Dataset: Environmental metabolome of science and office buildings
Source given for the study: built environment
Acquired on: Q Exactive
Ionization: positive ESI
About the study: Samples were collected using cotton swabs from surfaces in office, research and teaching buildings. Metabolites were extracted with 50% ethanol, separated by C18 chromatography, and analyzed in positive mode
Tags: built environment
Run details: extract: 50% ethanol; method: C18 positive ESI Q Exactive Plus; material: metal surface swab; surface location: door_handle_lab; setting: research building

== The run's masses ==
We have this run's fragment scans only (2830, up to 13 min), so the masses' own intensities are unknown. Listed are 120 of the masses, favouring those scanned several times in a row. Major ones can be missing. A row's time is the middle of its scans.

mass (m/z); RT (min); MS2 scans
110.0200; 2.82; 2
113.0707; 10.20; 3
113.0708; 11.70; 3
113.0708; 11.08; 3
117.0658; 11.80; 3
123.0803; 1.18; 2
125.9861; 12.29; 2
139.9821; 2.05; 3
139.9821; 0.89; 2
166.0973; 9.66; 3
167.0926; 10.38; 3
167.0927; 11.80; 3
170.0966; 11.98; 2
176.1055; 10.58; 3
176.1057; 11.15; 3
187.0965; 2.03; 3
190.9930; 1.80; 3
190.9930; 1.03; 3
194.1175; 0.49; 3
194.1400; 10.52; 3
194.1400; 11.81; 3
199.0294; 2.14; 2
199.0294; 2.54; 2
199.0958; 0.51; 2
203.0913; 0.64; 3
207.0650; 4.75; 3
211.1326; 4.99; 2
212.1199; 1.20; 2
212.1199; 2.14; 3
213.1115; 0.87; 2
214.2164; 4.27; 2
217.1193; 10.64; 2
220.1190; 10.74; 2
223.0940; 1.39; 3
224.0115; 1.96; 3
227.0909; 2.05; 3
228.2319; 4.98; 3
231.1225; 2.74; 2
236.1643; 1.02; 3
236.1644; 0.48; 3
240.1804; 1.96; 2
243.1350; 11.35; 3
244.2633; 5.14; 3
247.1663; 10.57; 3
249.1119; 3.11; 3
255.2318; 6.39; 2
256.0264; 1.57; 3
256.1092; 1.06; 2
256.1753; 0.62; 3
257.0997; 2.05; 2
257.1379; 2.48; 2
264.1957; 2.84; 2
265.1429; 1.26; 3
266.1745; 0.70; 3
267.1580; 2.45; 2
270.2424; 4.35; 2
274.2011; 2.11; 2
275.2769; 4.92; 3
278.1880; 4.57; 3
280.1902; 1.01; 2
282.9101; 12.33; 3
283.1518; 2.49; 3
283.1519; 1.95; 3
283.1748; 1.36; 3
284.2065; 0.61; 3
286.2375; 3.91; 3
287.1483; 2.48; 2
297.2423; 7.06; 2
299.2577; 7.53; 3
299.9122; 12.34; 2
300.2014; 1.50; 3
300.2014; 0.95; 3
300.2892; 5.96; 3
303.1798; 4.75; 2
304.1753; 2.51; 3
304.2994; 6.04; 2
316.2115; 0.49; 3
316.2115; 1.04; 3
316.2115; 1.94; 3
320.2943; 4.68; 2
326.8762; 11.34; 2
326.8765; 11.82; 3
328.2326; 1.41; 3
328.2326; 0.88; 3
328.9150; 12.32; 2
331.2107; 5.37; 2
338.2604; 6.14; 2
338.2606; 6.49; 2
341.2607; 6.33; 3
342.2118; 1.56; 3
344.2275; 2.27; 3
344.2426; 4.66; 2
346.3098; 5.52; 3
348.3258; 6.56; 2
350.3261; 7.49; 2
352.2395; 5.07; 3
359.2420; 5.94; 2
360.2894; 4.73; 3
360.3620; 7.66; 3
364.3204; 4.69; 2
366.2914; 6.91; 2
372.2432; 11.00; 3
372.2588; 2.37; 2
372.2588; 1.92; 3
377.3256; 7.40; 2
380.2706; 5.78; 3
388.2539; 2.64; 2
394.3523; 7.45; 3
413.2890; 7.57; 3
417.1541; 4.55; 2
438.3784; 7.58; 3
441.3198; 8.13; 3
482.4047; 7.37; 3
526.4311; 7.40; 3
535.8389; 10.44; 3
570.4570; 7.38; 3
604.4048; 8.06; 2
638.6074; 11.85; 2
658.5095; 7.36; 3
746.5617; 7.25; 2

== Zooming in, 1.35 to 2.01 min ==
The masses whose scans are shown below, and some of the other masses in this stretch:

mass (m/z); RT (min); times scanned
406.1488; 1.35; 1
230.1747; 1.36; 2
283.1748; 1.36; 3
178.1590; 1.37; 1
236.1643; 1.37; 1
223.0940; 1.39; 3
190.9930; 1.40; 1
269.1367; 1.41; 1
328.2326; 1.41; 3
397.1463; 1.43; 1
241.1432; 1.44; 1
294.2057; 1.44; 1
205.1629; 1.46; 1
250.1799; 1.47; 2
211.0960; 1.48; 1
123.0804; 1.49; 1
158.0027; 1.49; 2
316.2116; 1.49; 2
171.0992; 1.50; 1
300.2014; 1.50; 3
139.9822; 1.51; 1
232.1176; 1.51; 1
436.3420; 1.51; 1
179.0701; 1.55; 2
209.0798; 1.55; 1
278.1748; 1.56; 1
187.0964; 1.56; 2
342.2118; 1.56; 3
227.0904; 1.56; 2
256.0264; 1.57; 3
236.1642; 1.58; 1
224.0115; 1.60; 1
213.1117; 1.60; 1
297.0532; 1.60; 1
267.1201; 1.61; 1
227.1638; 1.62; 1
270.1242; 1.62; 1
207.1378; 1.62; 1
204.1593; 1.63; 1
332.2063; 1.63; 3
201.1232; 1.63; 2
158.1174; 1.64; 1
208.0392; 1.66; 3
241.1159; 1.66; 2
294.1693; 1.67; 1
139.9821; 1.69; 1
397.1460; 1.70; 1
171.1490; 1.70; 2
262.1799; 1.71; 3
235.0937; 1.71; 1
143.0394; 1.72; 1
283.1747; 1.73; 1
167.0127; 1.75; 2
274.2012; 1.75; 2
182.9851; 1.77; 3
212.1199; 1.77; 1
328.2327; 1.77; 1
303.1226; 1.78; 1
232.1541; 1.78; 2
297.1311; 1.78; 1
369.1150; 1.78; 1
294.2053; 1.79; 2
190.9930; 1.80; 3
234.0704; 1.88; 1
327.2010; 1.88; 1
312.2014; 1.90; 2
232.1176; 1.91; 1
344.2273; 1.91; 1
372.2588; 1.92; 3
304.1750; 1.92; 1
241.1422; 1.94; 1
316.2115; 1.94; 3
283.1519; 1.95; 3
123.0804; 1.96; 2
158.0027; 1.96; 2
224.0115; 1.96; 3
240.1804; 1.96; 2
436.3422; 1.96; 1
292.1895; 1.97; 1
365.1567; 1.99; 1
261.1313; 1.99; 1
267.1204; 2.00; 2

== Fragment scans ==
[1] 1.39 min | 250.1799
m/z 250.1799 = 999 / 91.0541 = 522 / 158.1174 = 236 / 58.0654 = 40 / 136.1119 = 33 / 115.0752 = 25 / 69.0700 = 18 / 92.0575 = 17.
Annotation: Likely formula C15H24NO2 ([M]+, ion C15H24NO2+). (p = 0.90).
Fragment ions: m/z 250.1799 C15H24NO2+ (precursor); m/z 158.1174 C8H16NO2+ (C7H8 lost); m/z 136.1119 C9H14N+; m/z 115.0752 C6H11O2+; m/z 91.0541 C7H7+; m/z 58.0654 C3H8N+
Structure candidates for C15H24NO2 [M]+, most likely first: C[N+](C)(CCCCCC(=O)O)Cc1ccccc1 (in silico) 23%; something else 77%

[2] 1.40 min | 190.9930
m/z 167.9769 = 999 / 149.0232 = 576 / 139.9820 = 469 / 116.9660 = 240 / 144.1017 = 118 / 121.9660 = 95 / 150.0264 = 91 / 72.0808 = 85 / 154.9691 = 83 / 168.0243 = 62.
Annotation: Likely inorganic or metal-containing ion. (p = 0.80)

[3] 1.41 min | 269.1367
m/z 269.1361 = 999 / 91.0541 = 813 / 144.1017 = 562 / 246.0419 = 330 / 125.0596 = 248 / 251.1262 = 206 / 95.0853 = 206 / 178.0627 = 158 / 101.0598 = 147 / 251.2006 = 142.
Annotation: Tentative composition C12H22NaO5+. Another ion of the same compound would help confirm this. (p = 0.58).
Fragment ions: m/z 269.1361 C12H22NaO5+ (precursor); m/z 125.0596 C7H9O2+; m/z 101.0598 C5H9O2+; m/z 95.0853 C7H11+; m/z 91.0541 C7H7+

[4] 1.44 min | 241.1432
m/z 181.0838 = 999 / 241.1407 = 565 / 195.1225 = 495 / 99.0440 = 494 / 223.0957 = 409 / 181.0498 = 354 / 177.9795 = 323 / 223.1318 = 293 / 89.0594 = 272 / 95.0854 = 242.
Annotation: Ion formula C13H21O4+; adduct and structure open. A better scan would help confirm this. (p = 0.92).
Fragment ions: m/z 241.1407 C13H21O4+ (precursor); m/z 223.1318 C13H19O3+ (H2O lost); m/z 99.0440 C5H7O2+; m/z 95.0854 C7H11+; m/z 89.0594 C4H9O2+
Structure candidates for C13H20O4 [M+H]+, most likely first: 9-hydroxy-3-methyl-8-oxo-dodec-trans-6-en-4-olide, CCCC(O)C(=O)C=CCC1OC(=O)CC1C 11%; something else 89%

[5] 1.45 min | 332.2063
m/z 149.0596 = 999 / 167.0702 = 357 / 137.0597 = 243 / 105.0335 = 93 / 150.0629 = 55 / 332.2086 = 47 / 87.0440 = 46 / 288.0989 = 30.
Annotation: Likely formula C16H26O6 ([M+NH4]+, ion C16H30NO6+). A better scan would help confirm this. (p = 0.72).
Fragment ions: m/z 332.2086 C16H30NO6+ (precursor); m/z 167.0702 C9H11O3+; m/z 149.0596 C9H9O2+; m/z 137.0597 C8H9O2+; m/z 105.0335 C7H5O+; m/z 87.0440 C4H7O2+

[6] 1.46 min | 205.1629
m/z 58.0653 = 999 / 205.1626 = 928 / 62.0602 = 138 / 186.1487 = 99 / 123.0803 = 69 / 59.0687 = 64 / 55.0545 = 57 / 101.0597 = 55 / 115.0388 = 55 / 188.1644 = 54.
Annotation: Not annotated.

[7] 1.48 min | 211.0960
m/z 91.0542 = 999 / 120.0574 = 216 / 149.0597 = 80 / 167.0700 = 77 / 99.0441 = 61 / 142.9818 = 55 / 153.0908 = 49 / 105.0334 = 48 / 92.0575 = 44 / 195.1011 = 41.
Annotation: Likely formula C11H14O4 ([M+H]+, ion C11H15O4+). (p = 1.00).
Fragment ions: m/z 167.0700 C9H11O3+ (C2H4O lost); m/z 153.0908 C9H13O2+ (C2H2O2 lost); m/z 149.0597 C9H9O2+ (C2H6O2 lost); m/z 120.0574 C8H8O+•; m/z 105.0334 C7H5O+; m/z 99.0441 C5H7O2+; m/z 91.0542 C7H7+
Structure candidates for C11H14O4 [M+H]+, most likely first: Dimethyl carbate, COC(=O)C1C2C=CC(C2)C1C(=O)OC 17%; something else 83%

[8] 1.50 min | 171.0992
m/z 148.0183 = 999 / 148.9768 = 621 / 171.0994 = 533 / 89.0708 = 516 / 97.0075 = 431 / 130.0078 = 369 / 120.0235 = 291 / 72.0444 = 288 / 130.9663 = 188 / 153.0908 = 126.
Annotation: Unassigned.

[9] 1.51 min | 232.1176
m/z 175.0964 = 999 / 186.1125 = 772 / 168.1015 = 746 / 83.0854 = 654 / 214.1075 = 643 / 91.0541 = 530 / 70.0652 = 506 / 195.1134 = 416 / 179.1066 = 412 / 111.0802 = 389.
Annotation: [M+H]+ of C10H17NO5, probably Suberyl glycine, O=C(O)CCCCCCC(=O)NCC(=O)O. (p = 0.76).
Fragment ions: m/z 214.1075 C10H16NO4+ (H2O lost); m/z 186.1125 C9H16NO3+ (CH2O2 lost); m/z 175.0964 C8H15O4+ (C2H3NO lost); m/z 168.1015 C9H14NO2+ (CH2O2 + H2O lost); m/z 111.0802 C7H11O+; m/z 91.0541 C7H7+; m/z 83.0854 C6H11+; m/z 70.0652 C4H8N+
Structure candidates for C10H17NO5 [M+H]+, most likely first: Suberyl glycine, O=C(O)CCCCCCC(=O)NCC(=O)O 76%; something else 24%

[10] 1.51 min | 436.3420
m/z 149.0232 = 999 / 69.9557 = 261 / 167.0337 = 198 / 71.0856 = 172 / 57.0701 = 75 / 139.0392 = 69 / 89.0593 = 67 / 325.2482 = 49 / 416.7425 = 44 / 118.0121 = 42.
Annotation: Likely formula C26H42O4 ([M+NH4]+, ion C26H46NO4+). (p = 0.90). Class: Benzene and substituted derivatives.
Fragment ions: m/z 167.0337 C8H7O4+; m/z 149.0232 C8H5O3+; m/z 139.0392 C7H7O3+; m/z 71.0856 C5H11+; m/z 57.0701 C4H9+
Structure candidates for C26H42O4 [M+NH4]+, most likely first: Dinonyl phthalate, CCCCCCCCCOC(=O)c1ccccc1C(=O)OCCCCCCCCC 11%; Octyl decyl phthalate, CCCCCCCCCCOC(=O)c1ccccc1C(=O)OCCCCCCCC 5%; 1-O-heptyl 2-O-undecyl benzene-1,2-dicarboxylate, CCCCCCCCCCCOC(=O)c1ccccc1C(=O)OCCCCCCC 4%; bis(2-ethylheptyl) benzene-1,2-dicarboxylate, CCCCCC(CC)COC(=O)c1ccccc1C(=O)OCC(CC)CCCCC 3%; something else 77%

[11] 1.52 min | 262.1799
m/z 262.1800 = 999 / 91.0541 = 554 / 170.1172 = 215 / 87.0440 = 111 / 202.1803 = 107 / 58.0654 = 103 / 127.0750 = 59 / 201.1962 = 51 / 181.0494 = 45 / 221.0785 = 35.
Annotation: Likely formula C16H24NO2 ([M]+, ion C16H24NO2+). (p = 0.77).
Fragment ions: m/z 262.1800 C16H24NO2+ (precursor); m/z 170.1172 C9H16NO2+ (C7H8 lost); m/z 127.0750 C7H11O2+; m/z 91.0541 C7H7+; m/z 87.0440 C4H7O2+; m/z 58.0654 C3H8N+

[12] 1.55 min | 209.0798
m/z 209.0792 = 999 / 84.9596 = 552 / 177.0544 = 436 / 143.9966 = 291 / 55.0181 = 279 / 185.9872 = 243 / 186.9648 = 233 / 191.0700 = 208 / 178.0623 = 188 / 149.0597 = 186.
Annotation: Tentative composition C11H13O4+. A better scan would help confirm this. (p = 0.88).
Fragment ions: m/z 209.0792 C11H13O4+ (precursor); m/z 191.0700 C11H11O3+ (H2O lost); m/z 178.0623 C10H10O3+•; m/z 177.0544 C10H9O3+ (CH4O lost); m/z 149.0597 C9H9O2+ (C2H4O2 lost); m/z 55.0181 C3H3O+

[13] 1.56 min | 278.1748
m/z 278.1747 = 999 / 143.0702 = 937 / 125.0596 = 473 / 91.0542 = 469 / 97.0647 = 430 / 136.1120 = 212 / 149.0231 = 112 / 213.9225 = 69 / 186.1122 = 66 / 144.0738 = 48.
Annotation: Ion formula C16H24NO3+; adduct and structure open. (p = 0.99).
Fragment ions: m/z 278.1747 C16H24NO3+ (precursor); m/z 186.1122 C9H16NO3+ (C7H8 lost); m/z 149.0231 C8H5O3+; m/z 143.0702 C7H11O3+; m/z 136.1120 C9H14N+; m/z 125.0596 C7H9O2+; m/z 97.0647 C6H9O+; m/z 91.0542 C7H7+
Structure candidates for C16H24NO3 [M]+, most likely first: C[N+](C)(CCCC(=O)CCC(=O)O)Cc1ccccc1 (in silico) 14%; something else 86%

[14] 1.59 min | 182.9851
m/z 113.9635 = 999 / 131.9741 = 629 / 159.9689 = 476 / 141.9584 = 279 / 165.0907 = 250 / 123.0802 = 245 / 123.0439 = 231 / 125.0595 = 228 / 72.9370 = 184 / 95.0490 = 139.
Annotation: Reads as iron adduct ion (FeC5H7N2O2+). A better scan would help confirm this. (p = 0.86)

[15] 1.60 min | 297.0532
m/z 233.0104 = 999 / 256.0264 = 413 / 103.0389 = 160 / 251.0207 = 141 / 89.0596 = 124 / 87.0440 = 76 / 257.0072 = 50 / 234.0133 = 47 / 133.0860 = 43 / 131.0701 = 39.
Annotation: By mass alone: 103.0389 C4H7O3+, 89.0596 C4H9O2+, 87.0440 C4H7O2+.

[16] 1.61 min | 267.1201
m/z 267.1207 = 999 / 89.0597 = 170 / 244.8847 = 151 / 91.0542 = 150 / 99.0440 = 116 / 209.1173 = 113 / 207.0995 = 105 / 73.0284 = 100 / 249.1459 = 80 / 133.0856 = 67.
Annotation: Likely formula C12H20O5 ([M+Na]+, ion C12H20NaO5+). A better scan would help confirm this. (p = 0.82).
Fragment ions: m/z 267.1207 C12H20NaO5+ (precursor); m/z 209.1173 C12H17O3+; m/z 207.0995 C10H16NaO3+ (C2H4O2 lost); m/z 133.0856 C6H13O3+; m/z 99.0440 C5H7O2+; m/z 91.0542 C7H7+; m/z 89.0597 C4H9O2+; m/z 73.0284 C3H5O2+

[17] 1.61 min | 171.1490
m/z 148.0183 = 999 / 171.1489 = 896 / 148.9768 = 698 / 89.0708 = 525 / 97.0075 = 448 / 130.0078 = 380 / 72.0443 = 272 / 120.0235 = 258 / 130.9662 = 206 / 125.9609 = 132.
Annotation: Tentative composition C9H19N2O+. A better scan would help confirm this. Some main peaks are unassigned, so the spectrum may be mixed.

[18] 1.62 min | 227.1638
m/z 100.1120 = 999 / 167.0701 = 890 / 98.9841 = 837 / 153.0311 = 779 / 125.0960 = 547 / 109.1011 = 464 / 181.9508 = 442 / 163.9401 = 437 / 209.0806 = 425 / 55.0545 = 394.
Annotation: Tentative composition C13H23O3+. A better scan would help confirm this. Some main peaks are unassigned, so the spectrum may be mixed.

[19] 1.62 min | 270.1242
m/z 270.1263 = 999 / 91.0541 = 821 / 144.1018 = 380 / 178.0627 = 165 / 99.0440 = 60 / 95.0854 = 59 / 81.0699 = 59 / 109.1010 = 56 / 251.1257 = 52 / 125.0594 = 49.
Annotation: By mass alone: 144.1018 C7H14NO2+, 125.0594 C7H9O2+, 109.1010 C8H13+, 99.0440 C5H7O2+, 95.0854 C7H11+, 91.0541 C7H7+, 81.0699 C6H9+.

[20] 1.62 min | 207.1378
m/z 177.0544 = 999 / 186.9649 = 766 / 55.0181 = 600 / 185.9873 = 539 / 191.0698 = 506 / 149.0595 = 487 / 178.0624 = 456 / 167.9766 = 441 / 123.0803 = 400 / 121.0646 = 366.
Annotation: By mass alone: 123.0803 C8H11O+, 121.0646 C8H9O+, 55.0181 C3H3O+.

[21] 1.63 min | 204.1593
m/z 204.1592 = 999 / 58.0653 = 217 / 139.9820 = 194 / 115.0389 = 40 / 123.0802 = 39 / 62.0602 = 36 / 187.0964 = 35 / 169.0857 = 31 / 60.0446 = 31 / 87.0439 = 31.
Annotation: Tentative composition C10H22NO3+. (p = 0.88).
Fragment ions: m/z 204.1592 C10H22NO3+ (precursor); m/z 123.0802 C8H11O+; m/z 87.0439 C4H7O2+; m/z 62.0602 C2H8NO+; m/z 60.0446 C2H6NO+; m/z 58.0653 C3H8N+

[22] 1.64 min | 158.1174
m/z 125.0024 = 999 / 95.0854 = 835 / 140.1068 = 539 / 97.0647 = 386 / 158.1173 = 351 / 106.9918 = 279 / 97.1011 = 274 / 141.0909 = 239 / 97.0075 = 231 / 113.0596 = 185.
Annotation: Ion formula C8H16NO2+; adduct and structure open. (p = 0.99).
Fragment ions: m/z 158.1173 C8H16NO2+ (precursor); m/z 141.0909 C8H13O2+ (NH3 lost); m/z 140.1068 C8H14NO+ (H2O lost); m/z 113.0596 C6H9O2+ (C2H7N lost); m/z 97.1011 C7H13+ (CH3NO2 lost); m/z 97.0647 C6H9O+ (C2H7NO lost); m/z 95.0854 C7H11+ (CH5NO2 lost)

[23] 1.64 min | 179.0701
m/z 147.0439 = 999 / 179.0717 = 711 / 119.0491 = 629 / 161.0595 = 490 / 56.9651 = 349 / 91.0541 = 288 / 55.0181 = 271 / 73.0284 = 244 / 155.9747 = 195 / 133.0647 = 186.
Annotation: Precursor loses H2O to 161.0595, CH4O to 147.0439, CH2O2 to 133.0647, C2H4O2 to 119.0491. By mass alone: 91.0541 C7H7+, 73.0284 C3H5O2+, 55.0181 C3H3O+.

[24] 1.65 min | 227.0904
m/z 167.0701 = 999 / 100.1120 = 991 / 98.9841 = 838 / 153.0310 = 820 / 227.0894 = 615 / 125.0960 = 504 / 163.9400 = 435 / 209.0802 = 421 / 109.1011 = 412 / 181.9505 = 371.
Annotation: Precursor loses H2O to 209.0802, C2H4O2 to 167.0701. By mass alone: 167.0701 C9H11O3+, 125.0960 C8H13O+, 109.1011 C8H13+.

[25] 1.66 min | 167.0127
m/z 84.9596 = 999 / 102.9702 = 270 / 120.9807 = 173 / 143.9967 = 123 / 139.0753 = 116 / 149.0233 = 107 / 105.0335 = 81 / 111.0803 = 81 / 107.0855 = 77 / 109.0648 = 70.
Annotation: Likely inorganic or metal-containing ion. A better scan would help confirm this. (p = 0.78)

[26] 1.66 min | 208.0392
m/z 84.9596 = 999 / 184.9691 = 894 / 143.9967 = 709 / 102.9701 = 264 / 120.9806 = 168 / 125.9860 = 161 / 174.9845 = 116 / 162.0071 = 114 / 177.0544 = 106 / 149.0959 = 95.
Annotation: No annotation.

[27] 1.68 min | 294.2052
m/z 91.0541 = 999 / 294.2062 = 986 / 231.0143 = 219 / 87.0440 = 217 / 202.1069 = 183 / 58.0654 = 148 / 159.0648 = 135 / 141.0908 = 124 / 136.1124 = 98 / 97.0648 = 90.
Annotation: Tentative composition C17H28NO3+. (p = 0.71).
Fragment ions: m/z 294.2062 C17H28NO3+ (precursor); m/z 141.0908 C8H13O2+; m/z 136.1124 C9H14N+; m/z 97.0648 C6H9O+; m/z 91.0541 C7H7+; m/z 87.0440 C4H7O2+; m/z 58.0654 C3H8N+

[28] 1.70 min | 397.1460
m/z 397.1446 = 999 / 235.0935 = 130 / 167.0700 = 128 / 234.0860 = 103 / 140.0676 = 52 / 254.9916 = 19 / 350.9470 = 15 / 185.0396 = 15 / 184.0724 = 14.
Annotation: Tentatively Dihydrosyringin, COc1cc(CCCO)cc(OC)c1OC1OC(CO)C(O)C(O)C1O or a related isomer (C17H26O9, [M+Na]+). (p = 0.50).
Fragment ions: m/z 397.1446 C17H26NaO9+ (precursor); m/z 235.0935 C11H16NaO4+; m/z 234.0860 C11H15NaO4+•; m/z 167.0700 C9H11O3+
Structure candidates for C17H26O9 [M+Na]+, most likely first: Dihydrosyringin, COc1cc(CCCO)cc(OC)c1OC1OC(CO)C(O)C(O)C1O 41%; something else 59%

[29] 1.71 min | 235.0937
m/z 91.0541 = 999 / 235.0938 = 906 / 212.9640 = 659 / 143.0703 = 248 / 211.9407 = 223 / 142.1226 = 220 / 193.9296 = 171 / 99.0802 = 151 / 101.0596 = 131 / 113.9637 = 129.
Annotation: Likely formula C11H16O4 ([M+Na]+, ion C11H16NaO4+). (p = 0.76).
Fragment ions: m/z 235.0938 C11H16NaO4+ (precursor); m/z 143.0703 C7H11O3+ (C4H5NaO lost); m/z 101.0596 C5H9O2+; m/z 99.0802 C6H11O+; m/z 91.0541 C7H7+

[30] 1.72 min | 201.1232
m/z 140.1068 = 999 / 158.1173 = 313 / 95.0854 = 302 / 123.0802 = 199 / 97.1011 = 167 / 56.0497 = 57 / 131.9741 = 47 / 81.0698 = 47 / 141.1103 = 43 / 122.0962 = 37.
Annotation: Ion formula C9H17N2O3+; adduct and structure open. (p = 1.00).
Fragment ions: m/z 158.1173 C8H16NO2+ (HNCO lost); m/z 140.1068 C8H14NO+ (CH3NO2 lost); m/z 123.0802 C8H11O+ (CH6N2O2 lost); m/z 97.1011 C7H13+; m/z 95.0854 C7H11+; m/z 81.0698 C6H9+; m/z 56.0497 C3H6N+

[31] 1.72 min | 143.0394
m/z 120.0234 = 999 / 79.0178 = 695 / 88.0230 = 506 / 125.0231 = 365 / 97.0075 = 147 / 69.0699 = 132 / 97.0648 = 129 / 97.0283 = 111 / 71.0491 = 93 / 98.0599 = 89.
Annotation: By mass alone: 98.0599 C5H8NO+, 97.0648 C6H9O+, 71.0491 C4H7O+, 69.0699 C5H9+.

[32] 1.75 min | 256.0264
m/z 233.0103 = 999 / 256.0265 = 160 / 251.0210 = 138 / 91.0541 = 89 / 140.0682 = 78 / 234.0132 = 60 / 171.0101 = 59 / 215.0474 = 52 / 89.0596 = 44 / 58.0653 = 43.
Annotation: Reads as iron adduct ion (FeC9H14NO4+). (p = 0.76)

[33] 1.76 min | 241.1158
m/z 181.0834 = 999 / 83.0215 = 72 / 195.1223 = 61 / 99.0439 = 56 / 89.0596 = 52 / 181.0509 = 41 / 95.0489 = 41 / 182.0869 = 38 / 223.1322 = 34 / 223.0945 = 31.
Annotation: By mass alone: 99.0439 C5H7O2+, 89.0596 C4H9O2+.

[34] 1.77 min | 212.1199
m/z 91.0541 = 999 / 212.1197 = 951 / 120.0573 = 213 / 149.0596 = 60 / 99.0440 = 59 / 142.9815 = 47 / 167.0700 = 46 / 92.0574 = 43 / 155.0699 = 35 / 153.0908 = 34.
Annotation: Tentative composition C12H19ClN+. (p = 0.83).
Fragment ions: m/z 212.1197 C12H19ClN+ (precursor); m/z 120.0573 C5H11ClN+ (C7H8 lost); m/z 91.0541 C7H7+
Structure candidates for C12H19ClN [M]+, most likely first: C[N+](C)(CCCCl)Cc1ccccc1 (in silico) 18%; benzyl-(2-chloroethyl)-ethyl-methylazanium, CC[N+](C)(CCCl)Cc1ccccc1 5%; something else 77%

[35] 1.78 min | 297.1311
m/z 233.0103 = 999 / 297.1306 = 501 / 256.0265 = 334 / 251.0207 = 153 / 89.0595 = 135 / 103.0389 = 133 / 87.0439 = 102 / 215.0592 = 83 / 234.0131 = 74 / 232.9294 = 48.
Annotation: By mass alone: 103.0389 C4H7O3+, 89.0595 C4H9O2+, 87.0439 C4H7O2+.

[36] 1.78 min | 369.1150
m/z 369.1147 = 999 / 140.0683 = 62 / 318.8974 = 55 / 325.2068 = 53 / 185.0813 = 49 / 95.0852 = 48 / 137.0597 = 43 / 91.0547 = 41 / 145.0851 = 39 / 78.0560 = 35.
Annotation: Tentative composition C15H22NaO9+. A better scan would help confirm this.

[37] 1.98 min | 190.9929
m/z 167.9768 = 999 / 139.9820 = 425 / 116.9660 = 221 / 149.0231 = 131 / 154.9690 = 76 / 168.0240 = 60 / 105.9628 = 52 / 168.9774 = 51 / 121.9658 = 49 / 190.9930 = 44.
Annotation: Likely inorganic or metal-containing ion. (p = 0.80)

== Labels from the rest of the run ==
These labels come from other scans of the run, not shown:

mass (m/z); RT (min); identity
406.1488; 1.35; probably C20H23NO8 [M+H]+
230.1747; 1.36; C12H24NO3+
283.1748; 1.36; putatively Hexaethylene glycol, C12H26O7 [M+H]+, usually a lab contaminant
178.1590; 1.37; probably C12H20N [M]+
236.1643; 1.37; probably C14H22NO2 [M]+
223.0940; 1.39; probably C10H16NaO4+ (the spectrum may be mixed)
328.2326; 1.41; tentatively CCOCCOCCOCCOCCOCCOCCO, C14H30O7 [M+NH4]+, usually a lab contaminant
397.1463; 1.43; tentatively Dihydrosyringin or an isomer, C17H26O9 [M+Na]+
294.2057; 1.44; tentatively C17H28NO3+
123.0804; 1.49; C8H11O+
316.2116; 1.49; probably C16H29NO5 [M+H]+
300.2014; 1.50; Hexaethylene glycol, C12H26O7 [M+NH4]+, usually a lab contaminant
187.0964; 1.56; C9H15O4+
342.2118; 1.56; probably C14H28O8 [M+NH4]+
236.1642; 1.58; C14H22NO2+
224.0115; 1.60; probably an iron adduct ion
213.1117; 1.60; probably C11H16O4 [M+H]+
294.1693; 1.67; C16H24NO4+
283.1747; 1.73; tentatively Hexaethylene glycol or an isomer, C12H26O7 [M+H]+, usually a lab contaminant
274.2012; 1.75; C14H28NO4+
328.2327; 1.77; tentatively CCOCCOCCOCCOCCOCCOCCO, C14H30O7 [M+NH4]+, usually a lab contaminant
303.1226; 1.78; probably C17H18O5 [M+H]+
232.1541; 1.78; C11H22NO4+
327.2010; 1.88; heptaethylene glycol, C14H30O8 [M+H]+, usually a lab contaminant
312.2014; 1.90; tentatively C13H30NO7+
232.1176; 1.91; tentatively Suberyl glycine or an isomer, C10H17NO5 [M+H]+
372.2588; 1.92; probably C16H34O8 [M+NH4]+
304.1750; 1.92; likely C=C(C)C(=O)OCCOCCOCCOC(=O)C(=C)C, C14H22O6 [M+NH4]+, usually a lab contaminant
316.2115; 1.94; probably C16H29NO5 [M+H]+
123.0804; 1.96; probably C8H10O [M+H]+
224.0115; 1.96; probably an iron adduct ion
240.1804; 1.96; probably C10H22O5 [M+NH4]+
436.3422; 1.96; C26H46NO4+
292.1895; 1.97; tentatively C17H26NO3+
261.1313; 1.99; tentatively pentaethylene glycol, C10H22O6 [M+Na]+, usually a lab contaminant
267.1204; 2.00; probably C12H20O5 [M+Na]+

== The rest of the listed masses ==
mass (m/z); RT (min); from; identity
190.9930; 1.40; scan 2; probably an inorganic or metal-containing ion
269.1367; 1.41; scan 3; tentatively C12H22NaO5+
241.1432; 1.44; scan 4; probably C13H21O4+
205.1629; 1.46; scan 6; unassigned
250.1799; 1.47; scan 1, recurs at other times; probably C15H24NO2 [M]+ (perhaps background, or a peak's tail)
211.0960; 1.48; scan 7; probably C11H14O4 [M+H]+
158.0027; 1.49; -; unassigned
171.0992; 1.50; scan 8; unassigned
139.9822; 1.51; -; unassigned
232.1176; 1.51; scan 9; likely Suberyl glycine, C10H17NO5 [M+H]+
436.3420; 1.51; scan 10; probably C26H42O4 [M+NH4]+
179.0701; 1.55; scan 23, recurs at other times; unassigned (perhaps background, or a peak's tail)
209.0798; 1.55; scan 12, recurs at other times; tentatively C11H13O4+ (perhaps background, or a peak's tail)
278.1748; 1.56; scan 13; C16H24NO3+
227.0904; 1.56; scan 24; unassigned
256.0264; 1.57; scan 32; probably an iron adduct ion
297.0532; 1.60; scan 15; unassigned
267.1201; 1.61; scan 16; probably C12H20O5 [M+Na]+
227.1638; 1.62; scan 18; tentatively C13H23O3+ (the spectrum may be mixed)
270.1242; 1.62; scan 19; unassigned
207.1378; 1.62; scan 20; unassigned
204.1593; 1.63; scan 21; tentatively C10H22NO3+
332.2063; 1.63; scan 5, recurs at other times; probably C16H26O6 [M+NH4]+ (perhaps background, or a peak's tail)
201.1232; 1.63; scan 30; C9H17N2O3+
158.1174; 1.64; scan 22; C8H16NO2+
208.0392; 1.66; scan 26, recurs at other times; unassigned (perhaps background, or a peak's tail)
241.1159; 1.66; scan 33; unassigned
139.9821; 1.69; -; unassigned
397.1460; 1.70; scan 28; tentatively Dihydrosyringin or an isomer, C17H26O9 [M+Na]+
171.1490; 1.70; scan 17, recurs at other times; tentatively C9H19N2O+ (the spectrum may be mixed) (perhaps background, or a peak's tail)
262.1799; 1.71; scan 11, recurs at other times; probably C16H24NO2 [M]+ (perhaps background, or a peak's tail)
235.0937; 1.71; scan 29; probably C11H16O4 [M+Na]+
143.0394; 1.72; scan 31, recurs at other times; unassigned (perhaps background, or a peak's tail)
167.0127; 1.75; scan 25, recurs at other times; probably an inorganic or metal-containing ion (perhaps background, or a peak's tail)
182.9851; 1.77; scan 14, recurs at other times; probably an iron adduct ion (perhaps background, or a peak's tail)
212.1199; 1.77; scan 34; tentatively C12H19ClN+
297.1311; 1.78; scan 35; unassigned
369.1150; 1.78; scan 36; tentatively C15H22NaO9+
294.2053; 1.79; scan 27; tentatively C17H28NO3+
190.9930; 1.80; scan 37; probably an inorganic or metal-containing ion
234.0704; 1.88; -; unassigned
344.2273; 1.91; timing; probably [M+NH4]+ of the molecule that gives 327.2010 (heptaethylene glycol), usually a lab contaminant
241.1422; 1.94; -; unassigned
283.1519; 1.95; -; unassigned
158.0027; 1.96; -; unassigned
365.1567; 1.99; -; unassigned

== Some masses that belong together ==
- At 1.88 min, 2 masses probably come from one molecule, heptaethylene glycol (C14H30O8), usually a lab contaminant: 327.2010 [M+H]+ and 344.2273 [M+NH4]+.